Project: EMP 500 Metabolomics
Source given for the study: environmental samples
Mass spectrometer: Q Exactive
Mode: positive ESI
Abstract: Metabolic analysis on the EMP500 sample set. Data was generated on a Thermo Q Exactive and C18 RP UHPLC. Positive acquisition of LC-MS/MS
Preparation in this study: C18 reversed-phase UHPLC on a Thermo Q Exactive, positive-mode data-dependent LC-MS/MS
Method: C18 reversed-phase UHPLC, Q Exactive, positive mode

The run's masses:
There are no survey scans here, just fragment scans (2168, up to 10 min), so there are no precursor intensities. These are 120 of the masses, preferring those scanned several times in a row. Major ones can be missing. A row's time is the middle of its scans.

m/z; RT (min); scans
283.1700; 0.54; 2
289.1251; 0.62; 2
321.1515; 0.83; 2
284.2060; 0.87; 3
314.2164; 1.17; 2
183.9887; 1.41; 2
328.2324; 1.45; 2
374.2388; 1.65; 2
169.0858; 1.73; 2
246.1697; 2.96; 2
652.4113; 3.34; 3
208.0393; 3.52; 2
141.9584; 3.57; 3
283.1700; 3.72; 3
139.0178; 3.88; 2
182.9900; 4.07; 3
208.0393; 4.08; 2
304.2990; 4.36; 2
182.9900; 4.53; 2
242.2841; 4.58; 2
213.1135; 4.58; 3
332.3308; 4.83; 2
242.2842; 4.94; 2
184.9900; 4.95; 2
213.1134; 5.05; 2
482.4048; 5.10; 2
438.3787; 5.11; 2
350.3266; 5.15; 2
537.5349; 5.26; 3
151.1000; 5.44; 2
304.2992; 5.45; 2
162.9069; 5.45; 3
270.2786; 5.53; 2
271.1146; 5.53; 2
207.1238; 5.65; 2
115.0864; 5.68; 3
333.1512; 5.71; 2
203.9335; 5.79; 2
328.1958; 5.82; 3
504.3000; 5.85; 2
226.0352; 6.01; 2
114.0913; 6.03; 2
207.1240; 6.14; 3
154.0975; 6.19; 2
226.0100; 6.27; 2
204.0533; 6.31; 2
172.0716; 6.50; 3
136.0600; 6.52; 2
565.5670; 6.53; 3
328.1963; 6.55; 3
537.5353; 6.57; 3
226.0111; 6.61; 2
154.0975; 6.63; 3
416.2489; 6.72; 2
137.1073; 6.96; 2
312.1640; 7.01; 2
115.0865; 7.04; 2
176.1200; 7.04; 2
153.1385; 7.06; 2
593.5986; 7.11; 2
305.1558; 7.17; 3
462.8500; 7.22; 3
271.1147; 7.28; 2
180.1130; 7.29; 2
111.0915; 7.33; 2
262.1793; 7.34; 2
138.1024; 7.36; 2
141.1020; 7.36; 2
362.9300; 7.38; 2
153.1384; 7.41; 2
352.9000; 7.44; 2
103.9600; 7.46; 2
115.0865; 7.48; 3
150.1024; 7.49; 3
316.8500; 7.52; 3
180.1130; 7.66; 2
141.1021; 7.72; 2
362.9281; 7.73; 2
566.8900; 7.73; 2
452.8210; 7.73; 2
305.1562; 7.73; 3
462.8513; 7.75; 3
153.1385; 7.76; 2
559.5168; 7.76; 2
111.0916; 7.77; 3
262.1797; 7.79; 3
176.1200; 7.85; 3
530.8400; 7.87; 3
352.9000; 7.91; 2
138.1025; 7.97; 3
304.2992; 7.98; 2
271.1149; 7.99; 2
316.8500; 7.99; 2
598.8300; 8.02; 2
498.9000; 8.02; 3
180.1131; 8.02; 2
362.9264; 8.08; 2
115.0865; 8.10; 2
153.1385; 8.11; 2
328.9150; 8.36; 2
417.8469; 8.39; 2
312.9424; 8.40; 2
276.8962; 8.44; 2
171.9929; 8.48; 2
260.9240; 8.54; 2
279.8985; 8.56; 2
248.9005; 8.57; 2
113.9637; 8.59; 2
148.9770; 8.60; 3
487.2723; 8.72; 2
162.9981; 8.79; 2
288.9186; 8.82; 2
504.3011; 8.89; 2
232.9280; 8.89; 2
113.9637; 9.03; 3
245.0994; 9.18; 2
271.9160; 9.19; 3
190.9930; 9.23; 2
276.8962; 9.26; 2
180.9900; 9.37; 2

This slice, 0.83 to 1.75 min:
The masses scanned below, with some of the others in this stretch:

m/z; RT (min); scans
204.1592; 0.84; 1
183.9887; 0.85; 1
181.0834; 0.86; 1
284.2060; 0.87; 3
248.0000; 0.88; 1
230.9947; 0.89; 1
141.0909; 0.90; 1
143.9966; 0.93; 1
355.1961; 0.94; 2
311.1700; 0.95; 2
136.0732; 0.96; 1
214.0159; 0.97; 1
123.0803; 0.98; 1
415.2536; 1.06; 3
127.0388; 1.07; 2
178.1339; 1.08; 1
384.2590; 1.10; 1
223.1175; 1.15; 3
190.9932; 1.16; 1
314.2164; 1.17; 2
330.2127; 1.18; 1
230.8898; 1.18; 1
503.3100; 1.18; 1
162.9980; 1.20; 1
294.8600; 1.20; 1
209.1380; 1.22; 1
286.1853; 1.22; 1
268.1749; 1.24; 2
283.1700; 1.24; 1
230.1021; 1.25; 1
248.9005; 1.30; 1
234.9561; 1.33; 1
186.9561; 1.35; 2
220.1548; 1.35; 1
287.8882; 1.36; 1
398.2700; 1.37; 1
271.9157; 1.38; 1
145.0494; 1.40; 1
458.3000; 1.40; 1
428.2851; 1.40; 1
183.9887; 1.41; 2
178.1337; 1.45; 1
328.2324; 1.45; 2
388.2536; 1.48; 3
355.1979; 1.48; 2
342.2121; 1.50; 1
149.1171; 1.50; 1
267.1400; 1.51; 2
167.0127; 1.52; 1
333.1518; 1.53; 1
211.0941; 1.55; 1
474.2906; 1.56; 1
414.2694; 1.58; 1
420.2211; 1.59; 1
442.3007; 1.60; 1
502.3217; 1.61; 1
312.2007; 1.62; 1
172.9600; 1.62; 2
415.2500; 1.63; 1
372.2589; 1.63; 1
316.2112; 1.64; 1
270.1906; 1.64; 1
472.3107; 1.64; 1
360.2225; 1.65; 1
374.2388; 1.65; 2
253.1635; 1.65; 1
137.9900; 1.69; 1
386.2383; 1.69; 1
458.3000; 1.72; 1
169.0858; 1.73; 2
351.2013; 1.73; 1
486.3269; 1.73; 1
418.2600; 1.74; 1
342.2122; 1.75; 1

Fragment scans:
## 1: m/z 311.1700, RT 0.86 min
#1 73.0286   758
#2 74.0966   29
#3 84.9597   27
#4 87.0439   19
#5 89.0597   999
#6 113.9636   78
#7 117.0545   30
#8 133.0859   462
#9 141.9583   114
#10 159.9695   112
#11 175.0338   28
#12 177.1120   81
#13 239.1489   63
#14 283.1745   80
C13H27O8+; most likely C13H26O8 as [M+H]+. No structure assigned.
Structure candidates for C13H26O8 [M+H]+, most likely first: O=COCCOCCOCCOCCOCCOCCO (0.57); O=C(O)CCOCCOCCOCCOCCOCCO (0.03); other (0.40)
Peak formulas, by exact mass: 73.0286 C3H5O2+; 89.0597 C4H9O2+; 177.1120 C8H17O4+; 239.1489 C10H23O6+ (loss of C3H4O2); 283.1745 C12H27O7+ (loss of CO)

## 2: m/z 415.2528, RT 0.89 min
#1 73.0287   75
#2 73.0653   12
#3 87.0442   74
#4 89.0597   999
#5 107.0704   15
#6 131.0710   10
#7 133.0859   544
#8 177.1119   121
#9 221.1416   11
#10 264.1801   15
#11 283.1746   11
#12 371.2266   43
Tentative: Nonaethylene glycol (C18H38O10, [M+H]+), OCCOCCOCCOCCOCCOCCOCCOCCOCCO, or a close isomer.
Peak formulas, by exact mass: 87.0442 C4H7O2+; 89.0597 C4H9O2+; 107.0704 C4H11O3+; 131.0710 C6H11O3+; 177.1119 C8H17O4+; 283.1746 C12H27O7+; 371.2266 C16H35O9+ (loss of C2H4O)

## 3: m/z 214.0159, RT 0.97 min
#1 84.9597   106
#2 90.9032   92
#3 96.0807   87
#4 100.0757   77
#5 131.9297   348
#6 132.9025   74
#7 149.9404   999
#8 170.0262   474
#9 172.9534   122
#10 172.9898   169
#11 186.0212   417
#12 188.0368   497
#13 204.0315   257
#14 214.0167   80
Precursor loses CO to 186.0212, CO2 to 170.0262.

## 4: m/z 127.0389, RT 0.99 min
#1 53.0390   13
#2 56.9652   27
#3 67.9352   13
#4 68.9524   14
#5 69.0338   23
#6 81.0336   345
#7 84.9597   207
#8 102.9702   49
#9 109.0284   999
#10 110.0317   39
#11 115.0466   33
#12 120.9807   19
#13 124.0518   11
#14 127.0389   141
The ion is C6H7O3+.
Peak formulas, by exact mass: 81.0336 C5H5O+ (loss of CH2O2); 109.0284 C6H5O2+ (loss of H2O); 127.0389 C6H7O3+ (precursor)

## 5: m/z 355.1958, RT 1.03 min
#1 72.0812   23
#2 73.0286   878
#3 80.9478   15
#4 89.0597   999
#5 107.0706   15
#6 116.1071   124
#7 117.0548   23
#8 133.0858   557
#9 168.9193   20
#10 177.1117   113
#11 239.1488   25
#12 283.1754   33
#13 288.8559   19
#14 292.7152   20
C15H31O9+; most likely C15H30O9 as [M+H]+. No structure assigned.
Structure candidates for C15H30O9 [M+H]+, most likely first: O=COCCOCCOCCOCCOCCOCCOCCO (in silico) (0.22); other (0.78)
Peak formulas, by exact mass: 73.0286 C3H5O2+; 89.0597 C4H9O2+; 177.1117 C8H17O4+

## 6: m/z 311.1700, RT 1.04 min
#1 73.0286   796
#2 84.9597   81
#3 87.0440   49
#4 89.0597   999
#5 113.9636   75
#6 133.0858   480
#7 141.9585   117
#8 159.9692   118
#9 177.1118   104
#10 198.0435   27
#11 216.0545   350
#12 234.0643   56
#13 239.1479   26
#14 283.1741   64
C13H27O8+; most likely C13H26O8 as [M+H]+. No structure assigned. Class: Carboxylic acids and derivatives.
Structure candidates for C13H26O8 [M+H]+, most likely first: O=COCCOCCOCCOCCOCCOCCO (0.56); O=C(O)CCOCCOCCOCCOCCOCCO (0.03); other (0.41)
Peak formulas, by exact mass: 73.0286 C3H5O2+; 87.0440 C4H7O2+; 89.0597 C4H9O2+; 177.1118 C8H17O4+; 283.1741 C12H27O7+ (loss of CO)

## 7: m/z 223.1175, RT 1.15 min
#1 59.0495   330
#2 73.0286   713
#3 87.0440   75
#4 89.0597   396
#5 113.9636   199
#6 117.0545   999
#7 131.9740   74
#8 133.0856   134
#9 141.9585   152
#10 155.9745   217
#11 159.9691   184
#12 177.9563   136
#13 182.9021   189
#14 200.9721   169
C9H19O6+; most likely C9H18O6 as [M+H]+. No structure assigned.
Peak formulas, by exact mass: 59.0495 C3H7O+; 73.0286 C3H5O2+; 87.0440 C4H7O2+; 89.0597 C4H9O2+; 117.0545 C5H9O3+

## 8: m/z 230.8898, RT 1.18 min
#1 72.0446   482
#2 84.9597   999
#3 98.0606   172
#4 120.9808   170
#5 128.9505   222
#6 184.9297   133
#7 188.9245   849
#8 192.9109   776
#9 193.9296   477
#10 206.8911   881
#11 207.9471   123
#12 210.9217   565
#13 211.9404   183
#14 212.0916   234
Reads as inorganic or metal-containing ion.

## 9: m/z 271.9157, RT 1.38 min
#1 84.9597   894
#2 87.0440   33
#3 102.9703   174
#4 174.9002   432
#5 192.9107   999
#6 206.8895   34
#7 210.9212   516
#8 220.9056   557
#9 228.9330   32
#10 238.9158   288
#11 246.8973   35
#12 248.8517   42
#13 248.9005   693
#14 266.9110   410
Reads as inorganic or metal-containing ion.

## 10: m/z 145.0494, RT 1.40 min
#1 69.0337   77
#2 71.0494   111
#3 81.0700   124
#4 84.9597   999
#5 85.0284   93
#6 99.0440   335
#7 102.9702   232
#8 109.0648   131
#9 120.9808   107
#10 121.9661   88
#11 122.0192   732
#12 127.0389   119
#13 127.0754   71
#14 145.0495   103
Tentative composition C6H9O4+. Much of the strong signal is not assigned to this ion.

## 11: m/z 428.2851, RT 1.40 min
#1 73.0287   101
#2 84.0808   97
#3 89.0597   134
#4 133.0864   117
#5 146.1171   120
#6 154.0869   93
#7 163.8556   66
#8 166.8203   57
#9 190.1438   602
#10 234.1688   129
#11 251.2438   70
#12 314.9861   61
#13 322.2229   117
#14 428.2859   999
Candidate ion formulas, none certain: C19H42NO9+, score 0.61. Under C19H42NO9+: assigned ions: 322.2229 C15H32NO6+, 234.1688 C11H24NO4+, 190.1438 C9H20NO3+, 154.0869 C8H12NO2+, 89.0597 C4H9O2+, 73.0287 C3H5O2+.

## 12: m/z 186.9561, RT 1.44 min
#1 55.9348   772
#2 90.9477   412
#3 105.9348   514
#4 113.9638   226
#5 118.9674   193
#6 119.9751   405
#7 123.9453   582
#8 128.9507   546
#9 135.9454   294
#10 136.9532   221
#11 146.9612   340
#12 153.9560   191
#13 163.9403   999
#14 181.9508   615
Reads as inorganic or metal-containing ion.

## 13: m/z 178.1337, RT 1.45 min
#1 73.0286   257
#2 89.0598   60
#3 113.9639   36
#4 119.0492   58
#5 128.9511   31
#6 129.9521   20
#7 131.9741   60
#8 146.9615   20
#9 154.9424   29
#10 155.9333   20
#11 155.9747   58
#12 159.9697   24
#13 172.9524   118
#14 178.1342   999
Tentative composition C10H16N3+. This spectrum alone may not be enough to confirm it.

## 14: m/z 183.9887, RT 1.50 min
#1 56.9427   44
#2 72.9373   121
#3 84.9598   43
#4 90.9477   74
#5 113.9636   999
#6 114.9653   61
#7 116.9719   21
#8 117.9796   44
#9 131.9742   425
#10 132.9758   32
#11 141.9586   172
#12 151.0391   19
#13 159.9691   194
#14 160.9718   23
Reads as inorganic or metal-containing ion.

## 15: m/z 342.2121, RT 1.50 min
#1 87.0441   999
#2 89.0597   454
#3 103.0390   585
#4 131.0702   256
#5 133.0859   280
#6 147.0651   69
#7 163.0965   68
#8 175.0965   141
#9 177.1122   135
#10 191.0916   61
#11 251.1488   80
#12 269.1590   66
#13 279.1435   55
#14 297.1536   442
[M+NH4]+ of C14H28O8; a weak lead is CCOC(=O)COCCOCCOCCOCCOCCO or something close to it.
Structure candidates for C14H28O8 [M+NH4]+, most likely first: CCOC(=O)COCCOCCOCCOCCOCCO (0.42); other (0.58)
Peak formulas, by exact mass: 87.0441 C4H7O2+; 89.0597 C4H9O2+; 103.0390 C4H7O3+; 131.0702 C6H11O3+; 147.0651 C6H11O4+; 163.0965 C7H15O4+; 175.0965 C8H15O4+; 177.1122 C8H17O4+; 251.1488 C11H23O6+ (loss of C3H9NO2); 269.1590 C11H25O7+ (loss of C3H7NO); 279.1435 C12H23O7+; 297.1536 C12H25O8+ (loss of C2H7N)

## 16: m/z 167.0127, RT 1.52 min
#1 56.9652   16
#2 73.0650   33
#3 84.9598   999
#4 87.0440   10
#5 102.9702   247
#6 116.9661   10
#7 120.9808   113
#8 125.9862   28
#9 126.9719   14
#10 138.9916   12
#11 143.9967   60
Reads as inorganic or metal-containing ion.

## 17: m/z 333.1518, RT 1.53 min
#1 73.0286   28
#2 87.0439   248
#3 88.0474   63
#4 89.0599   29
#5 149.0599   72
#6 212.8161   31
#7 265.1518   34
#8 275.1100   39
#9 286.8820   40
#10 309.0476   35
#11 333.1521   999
C13H26NaO8+; most likely C13H26O8 as [M+Na]+. No structure assigned. This ion alone may not settle the call.
Peak formulas, by exact mass: 73.0286 C3H5O2+; 87.0439 C4H7O2+; 89.0599 C4H9O2+; 149.0599 C9H9O2+; 275.1100 C10H20NaO7+ (loss of C3H6O); 333.1521 C13H26NaO8+ (precursor)

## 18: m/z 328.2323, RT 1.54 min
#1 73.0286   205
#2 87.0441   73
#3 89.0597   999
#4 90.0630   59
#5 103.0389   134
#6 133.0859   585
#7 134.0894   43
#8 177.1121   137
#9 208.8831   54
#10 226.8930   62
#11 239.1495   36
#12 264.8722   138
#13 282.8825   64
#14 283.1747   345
[M+NH4]+ of C14H30O7; best candidate, uncertain: CCOCCOCCOCCOCCOCCOCCO.
Structure candidates for C14H30O7 [M+NH4]+, most likely first: CCOCCOCCOCCOCCOCCOCCO (0.59); other (0.41)
Peak formulas, by exact mass: 73.0286 C3H5O2+; 87.0441 C4H7O2+; 89.0597 C4H9O2+; 103.0389 C4H7O3+; 177.1121 C8H17O4+; 283.1747 C12H27O7+ (loss of C2H7N)

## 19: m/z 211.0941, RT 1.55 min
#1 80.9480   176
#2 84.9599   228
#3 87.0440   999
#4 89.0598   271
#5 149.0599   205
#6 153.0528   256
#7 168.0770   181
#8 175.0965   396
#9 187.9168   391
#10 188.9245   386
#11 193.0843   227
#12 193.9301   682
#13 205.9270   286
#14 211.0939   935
Tentative composition C9H16NaO4+. This scan alone may not settle the call.

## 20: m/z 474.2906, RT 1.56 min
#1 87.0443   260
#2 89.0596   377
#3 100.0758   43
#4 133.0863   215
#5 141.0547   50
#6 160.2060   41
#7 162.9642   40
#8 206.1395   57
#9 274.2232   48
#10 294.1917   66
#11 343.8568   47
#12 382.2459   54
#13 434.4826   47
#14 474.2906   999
Tentative composition C20H44NO11+. This spectrum alone may not be enough to confirm it.
Peak formulas, by exact mass: 87.0443 C4H7O2+; 89.0596 C4H9O2+; 141.0547 C7H9O3+; 206.1395 C9H20NO4+; 294.1917 C13H28NO6+; 474.2906 C20H44NO11+ (precursor)

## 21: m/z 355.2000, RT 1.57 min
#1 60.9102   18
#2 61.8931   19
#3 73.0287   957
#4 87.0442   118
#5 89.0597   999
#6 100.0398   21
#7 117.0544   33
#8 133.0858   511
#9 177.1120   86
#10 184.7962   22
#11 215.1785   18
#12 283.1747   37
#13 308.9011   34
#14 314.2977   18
Fragments with one fitting formula: 89.0597 C4H9O2+, 87.0442 C4H7O2+, 73.0287 C3H5O2+.

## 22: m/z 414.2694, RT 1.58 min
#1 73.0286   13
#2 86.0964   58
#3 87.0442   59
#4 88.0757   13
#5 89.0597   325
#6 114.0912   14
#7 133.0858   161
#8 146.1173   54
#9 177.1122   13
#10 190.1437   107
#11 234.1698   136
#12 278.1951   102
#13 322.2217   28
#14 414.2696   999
Candidate ion formulas, none certain: C18H40NO9+, score 0.78. Under C18H40NO9+: peaks explained: 322.2217 C15H32NO6+, 278.1951 C13H28NO5+, 234.1698 C11H24NO4+, 190.1437 C9H20NO3+, 89.0597 C4H9O2+, 87.0442 C4H7O2+.

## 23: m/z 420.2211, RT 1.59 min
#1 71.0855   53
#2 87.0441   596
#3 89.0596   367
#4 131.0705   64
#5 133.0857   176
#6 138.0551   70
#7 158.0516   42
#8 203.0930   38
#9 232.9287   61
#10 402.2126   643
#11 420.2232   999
Level 4: C19H33NO9 | [M+H]+.
Peak formulas, by exact mass: 71.0855 C5H11+; 87.0441 C4H7O2+; 89.0596 C4H9O2+; 131.0705 C6H11O3+; 138.0551 C7H8NO2+; 402.2126 C19H32NO8+ (loss of H2O); 420.2232 C19H34NO9+ (precursor)

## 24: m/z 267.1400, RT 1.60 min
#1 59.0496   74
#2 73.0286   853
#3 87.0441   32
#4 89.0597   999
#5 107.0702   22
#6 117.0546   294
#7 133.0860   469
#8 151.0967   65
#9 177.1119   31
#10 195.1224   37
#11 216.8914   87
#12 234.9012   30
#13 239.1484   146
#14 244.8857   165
Fragments with one fitting formula: 89.0597 C4H9O2+, 73.0286 C3H5O2+, 59.0496 C3H7O+.

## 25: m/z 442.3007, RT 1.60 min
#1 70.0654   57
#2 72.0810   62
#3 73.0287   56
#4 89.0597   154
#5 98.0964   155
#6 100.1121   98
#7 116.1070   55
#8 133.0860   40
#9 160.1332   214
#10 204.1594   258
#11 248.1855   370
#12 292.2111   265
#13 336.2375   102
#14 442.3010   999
C20H44NO9+; most likely C20H43NO9 as [M+H]+. No structure assigned. Class: Benzene and substituted derivatives.
Structure candidates for C20H43NO9 [M+H]+, most likely first: CCN(CCOCCOCCOCCO)CCOCCOCCOCCOCCO (in silico) (0.19); other (0.81)
Peak formulas, by exact mass: 70.0654 C4H8N+; 72.0810 C4H10N+; 73.0287 C3H5O2+; 89.0597 C4H9O2+; 98.0964 C6H12N+; 100.1121 C6H14N+; 116.1070 C6H14NO+; 160.1332 C8H18NO2+; 204.1594 C10H22NO3+; 248.1855 C12H26NO4+; 292.2111 C14H30NO5+; 336.2375 C16H34NO6+; 442.3010 C20H44NO9+ (precursor)

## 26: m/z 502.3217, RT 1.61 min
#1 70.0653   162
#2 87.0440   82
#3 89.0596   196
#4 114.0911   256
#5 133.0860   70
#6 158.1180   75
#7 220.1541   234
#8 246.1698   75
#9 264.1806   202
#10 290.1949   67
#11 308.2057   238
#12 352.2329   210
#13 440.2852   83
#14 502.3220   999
C22H48NO11+; most likely C22H47NO11 as [M+H]+. No structure assigned.
Peak formulas, by exact mass: 70.0653 C4H8N+; 87.0440 C4H7O2+; 89.0596 C4H9O2+; 114.0911 C6H12NO+; 158.1180 C8H16NO2+; 220.1541 C10H22NO4+; 246.1698 C12H24NO4+; 264.1806 C12H26NO5+; 308.2057 C14H30NO6+; 352.2329 C16H34NO7+; 440.2852 C20H42NO9+ (loss of C2H6O2); 502.3220 C22H48NO11+ (precursor)

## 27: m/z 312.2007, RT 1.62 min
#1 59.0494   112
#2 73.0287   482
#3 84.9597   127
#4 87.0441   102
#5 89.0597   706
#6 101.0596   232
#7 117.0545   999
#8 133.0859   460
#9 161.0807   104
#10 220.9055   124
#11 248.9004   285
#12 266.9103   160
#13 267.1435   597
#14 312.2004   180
C13H30NO7+; most likely C13H26O7 as [M+NH4]+. No structure assigned.
Structure candidates for C13H26O7 [M+NH4]+, most likely first: CCOCCOCCOCCOCCOCC(=O)OC (0.08); CCOC(=O)CCOCCOCCOCCOCCO (0.07); other (0.85)
Peak formulas, by exact mass: 59.0494 C3H7O+; 73.0287 C3H5O2+; 87.0441 C4H7O2+; 89.0597 C4H9O2+; 101.0596 C5H9O2+; 117.0545 C5H9O3+; 161.0807 C7H13O4+; 267.1435 C11H23O7+ (loss of C2H7N); 312.2004 C13H30NO7+ (precursor)

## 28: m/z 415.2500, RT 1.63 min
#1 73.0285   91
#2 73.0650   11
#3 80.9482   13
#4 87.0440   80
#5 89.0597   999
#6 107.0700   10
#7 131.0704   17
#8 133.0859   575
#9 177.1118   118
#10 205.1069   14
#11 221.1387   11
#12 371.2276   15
Fragments with one fitting formula: 89.0597 C4H9O2+, 87.0440 C4H7O2+, 73.0285 C3H5O2+. Candidate ion formulas, none certain: C25H35O5+, score 0.31; C22H39O5S+, score 0.14.

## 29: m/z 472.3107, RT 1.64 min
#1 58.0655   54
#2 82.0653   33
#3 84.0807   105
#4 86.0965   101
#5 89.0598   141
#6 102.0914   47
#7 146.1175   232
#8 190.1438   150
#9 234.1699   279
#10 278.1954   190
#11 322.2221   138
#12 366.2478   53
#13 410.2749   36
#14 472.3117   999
C21H46NO10+; most likely C21H45NO10 as [M+H]+. No structure assigned.
Structure candidates for C21H45NO10 [M+H]+, most likely first: CN(CCOCCOCCO)CCOCCOCCOCCOCCOCCOCCO (0.08); CN(CCOCCOCCOCCO)CCOCCOCCOCCOCCOCCO (0.07); CN(CCOCCOCCOCCOCCO)CCOCCOCCOCCOCCO (0.07); other (0.78)
Peak formulas, by exact mass: 58.0655 C3H8N+; 82.0653 C5H8N+; 84.0807 C5H10N+; 86.0965 C5H12N+; 89.0598 C4H9O2+; 102.0914 C5H12NO+; 146.1175 C7H16NO2+; 190.1438 C9H20NO3+; 234.1699 C11H24NO4+; 278.1954 C13H28NO5+; 322.2221 C15H32NO6+; 366.2478 C17H36NO7+; 410.2749 C19H40NO8+ (loss of C2H6O2); 472.3117 C21H46NO10+ (precursor)

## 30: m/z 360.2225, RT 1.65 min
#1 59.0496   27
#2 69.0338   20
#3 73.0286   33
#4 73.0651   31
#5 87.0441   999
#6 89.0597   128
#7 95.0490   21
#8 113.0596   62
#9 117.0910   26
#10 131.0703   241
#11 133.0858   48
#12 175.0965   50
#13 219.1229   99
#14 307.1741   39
Tentative composition C14H34NO9+.
Peak formulas, by exact mass: 87.0441 C4H7O2+; 89.0597 C4H9O2+; 113.0596 C6H9O2+; 131.0703 C6H11O3+; 175.0965 C8H15O4+

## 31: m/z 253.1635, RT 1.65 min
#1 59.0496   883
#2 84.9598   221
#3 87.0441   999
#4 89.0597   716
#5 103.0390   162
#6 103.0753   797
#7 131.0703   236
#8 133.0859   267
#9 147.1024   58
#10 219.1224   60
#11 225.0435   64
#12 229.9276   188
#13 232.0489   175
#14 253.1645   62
Likely 2,5,8,11,14-Pentaoxahexadecan-16-ol, COCCOCCOCCOCCOCCO (C11H24O6, [M+H]+).
Structure candidates for C11H24O6 [M+H]+, most likely first: 2,5,8,11,14-Pentaoxahexadecan-16-ol, COCCOCCOCCOCCOCCO (0.88); other (0.12)
Peak formulas, by exact mass: 59.0496 C3H7O+; 87.0441 C4H7O2+; 89.0597 C4H9O2+; 103.0390 C4H7O3+; 103.0753 C5H11O2+ from *CCOCCOC; 131.0703 C6H11O3+; 147.1024 C7H15O3+ from *CCOCCOCCOC; 219.1224 C10H19O5+; 253.1645 C11H25O6+ (precursor)

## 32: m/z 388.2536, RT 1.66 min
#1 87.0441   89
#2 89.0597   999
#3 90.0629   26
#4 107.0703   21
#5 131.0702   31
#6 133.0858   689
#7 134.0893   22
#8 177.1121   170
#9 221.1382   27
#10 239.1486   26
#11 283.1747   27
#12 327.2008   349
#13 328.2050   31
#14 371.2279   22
Likely Octaethylene glycol, OCCOCCOCCOCCOCCOCCOCCOCCO (C16H34O9, [M+NH4]+).
Structure candidates for C16H34O9 [M+NH4]+, most likely first: Octaethylene glycol, OCCOCCOCCOCCOCCOCCOCCOCCO (0.88); other (0.12)
Peak formulas, by exact mass: 87.0441 C4H7O2+; 89.0597 C4H9O2+ from *CCOCCO; 177.1121 C8H17O4+ from *CCOCCOCCOCCO; 327.2008 C14H31O8+ from *OCCOCCOCCOCCOCCOCCOCCO

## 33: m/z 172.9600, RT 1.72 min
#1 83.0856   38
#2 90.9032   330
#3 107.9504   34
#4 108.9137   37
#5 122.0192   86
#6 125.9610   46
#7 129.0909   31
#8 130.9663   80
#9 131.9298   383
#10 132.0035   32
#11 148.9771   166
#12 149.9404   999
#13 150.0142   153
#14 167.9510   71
Reads as inorganic or metal-containing ion.

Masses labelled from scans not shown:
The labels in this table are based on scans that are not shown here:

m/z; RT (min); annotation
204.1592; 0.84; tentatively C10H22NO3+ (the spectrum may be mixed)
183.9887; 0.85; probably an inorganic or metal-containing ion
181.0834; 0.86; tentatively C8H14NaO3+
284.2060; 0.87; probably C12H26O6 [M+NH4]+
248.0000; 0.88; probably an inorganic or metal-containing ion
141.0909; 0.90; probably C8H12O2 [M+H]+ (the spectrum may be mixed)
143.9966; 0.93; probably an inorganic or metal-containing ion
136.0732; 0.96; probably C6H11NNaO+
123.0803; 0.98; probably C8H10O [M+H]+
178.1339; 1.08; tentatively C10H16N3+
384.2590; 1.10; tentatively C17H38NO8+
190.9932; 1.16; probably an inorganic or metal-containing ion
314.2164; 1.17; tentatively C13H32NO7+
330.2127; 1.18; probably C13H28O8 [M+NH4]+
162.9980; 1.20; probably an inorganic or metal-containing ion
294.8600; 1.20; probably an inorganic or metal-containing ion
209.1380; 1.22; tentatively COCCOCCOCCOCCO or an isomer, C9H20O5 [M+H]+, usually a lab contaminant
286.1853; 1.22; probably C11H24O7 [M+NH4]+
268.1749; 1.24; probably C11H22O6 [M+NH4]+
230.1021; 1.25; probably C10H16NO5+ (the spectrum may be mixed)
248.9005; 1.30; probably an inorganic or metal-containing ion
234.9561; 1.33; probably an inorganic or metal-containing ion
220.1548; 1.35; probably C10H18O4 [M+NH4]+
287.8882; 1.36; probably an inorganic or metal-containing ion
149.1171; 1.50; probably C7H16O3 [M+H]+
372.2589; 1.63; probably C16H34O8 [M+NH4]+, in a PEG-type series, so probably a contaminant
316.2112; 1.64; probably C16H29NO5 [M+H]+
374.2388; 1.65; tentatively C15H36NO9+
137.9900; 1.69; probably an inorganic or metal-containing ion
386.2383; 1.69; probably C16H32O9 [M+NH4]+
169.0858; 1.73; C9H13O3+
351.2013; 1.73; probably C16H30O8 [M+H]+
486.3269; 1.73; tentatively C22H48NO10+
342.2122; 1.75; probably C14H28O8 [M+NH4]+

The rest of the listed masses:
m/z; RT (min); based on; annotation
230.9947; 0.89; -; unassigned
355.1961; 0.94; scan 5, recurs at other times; probably C15H30O9 [M+H]+ (perhaps background, or a peak's tail)
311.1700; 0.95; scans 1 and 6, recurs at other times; probably C13H26O8 [M+H]+ (perhaps background, or a peak's tail)
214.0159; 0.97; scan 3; unassigned
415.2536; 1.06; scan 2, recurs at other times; tentatively Nonaethylene glycol or an isomer, C18H38O10 [M+H]+, usually a lab contaminant (perhaps background, or a peak's tail)
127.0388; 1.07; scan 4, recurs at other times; C6H7O3+ (perhaps background, or a peak's tail)
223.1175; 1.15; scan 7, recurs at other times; probably C9H18O6 [M+H]+ (perhaps background, or a peak's tail)
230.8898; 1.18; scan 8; probably an inorganic or metal-containing ion
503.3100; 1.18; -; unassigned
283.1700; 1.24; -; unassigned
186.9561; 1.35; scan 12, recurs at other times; probably an inorganic or metal-containing ion (perhaps background, or a peak's tail)
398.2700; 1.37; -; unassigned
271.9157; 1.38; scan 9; probably an inorganic or metal-containing ion
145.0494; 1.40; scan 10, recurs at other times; tentatively C6H9O4+ (the spectrum may be mixed) (perhaps background, or a peak's tail)
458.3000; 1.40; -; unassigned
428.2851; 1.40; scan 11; unassigned
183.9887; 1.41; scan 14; probably an inorganic or metal-containing ion
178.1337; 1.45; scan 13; tentatively C10H16N3+
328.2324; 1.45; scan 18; tentatively CCOCCOCCOCCOCCOCCOCCO, C14H30O7 [M+NH4]+, usually a lab contaminant
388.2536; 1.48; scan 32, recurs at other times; likely Octaethylene glycol, C16H34O9 [M+NH4]+, usually a lab contaminant (perhaps background, or a peak's tail)
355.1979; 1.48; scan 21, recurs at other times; unassigned (perhaps background, or a peak's tail)
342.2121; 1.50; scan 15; tentatively CCOC(=O)COCCOCCOCCOCCOCCO or an isomer, C14H28O8 [M+NH4]+, usually a lab contaminant
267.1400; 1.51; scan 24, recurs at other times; unassigned (perhaps background, or a peak's tail)
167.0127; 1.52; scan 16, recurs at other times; probably an inorganic or metal-containing ion (perhaps background, or a peak's tail)
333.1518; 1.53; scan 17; probably C13H26O8 [M+Na]+
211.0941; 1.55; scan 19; tentatively C9H16NaO4+
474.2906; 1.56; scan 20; tentatively C20H44NO11+
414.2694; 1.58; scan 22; unassigned
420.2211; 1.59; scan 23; probably C19H33NO9 [M+H]+
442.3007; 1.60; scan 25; probably C20H43NO9 [M+H]+
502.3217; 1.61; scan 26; probably C22H47NO11 [M+H]+
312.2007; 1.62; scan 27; probably C13H26O7 [M+NH4]+
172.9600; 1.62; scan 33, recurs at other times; probably an inorganic or metal-containing ion (perhaps background, or a peak's tail)
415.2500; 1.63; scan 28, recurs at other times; unassigned (perhaps background, or a peak's tail)
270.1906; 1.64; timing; probably [M+NH4]+ of the molecule that gives 253.1635 (likely 2,5,8,11,14-Pentaoxahexadecan-16-ol), usually a lab contaminant
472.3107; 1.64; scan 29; probably C21H45NO10 [M+H]+
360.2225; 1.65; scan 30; tentatively C14H34NO9+, in a PEG-type series, so probably a contaminant
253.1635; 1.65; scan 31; likely 2,5,8,11,14-Pentaoxahexadecan-16-ol, C11H24O6 [M+H]+, usually a lab contaminant
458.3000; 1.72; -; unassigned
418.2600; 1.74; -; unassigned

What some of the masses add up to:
- At 1.65 min, 2 masses probably come from one molecule, likely 2,5,8,11,14-Pentaoxahexadecan-16-ol (C11H24O6), usually a lab contaminant: 253.1635 [M+H]+ and 270.1906 [M+NH4]+.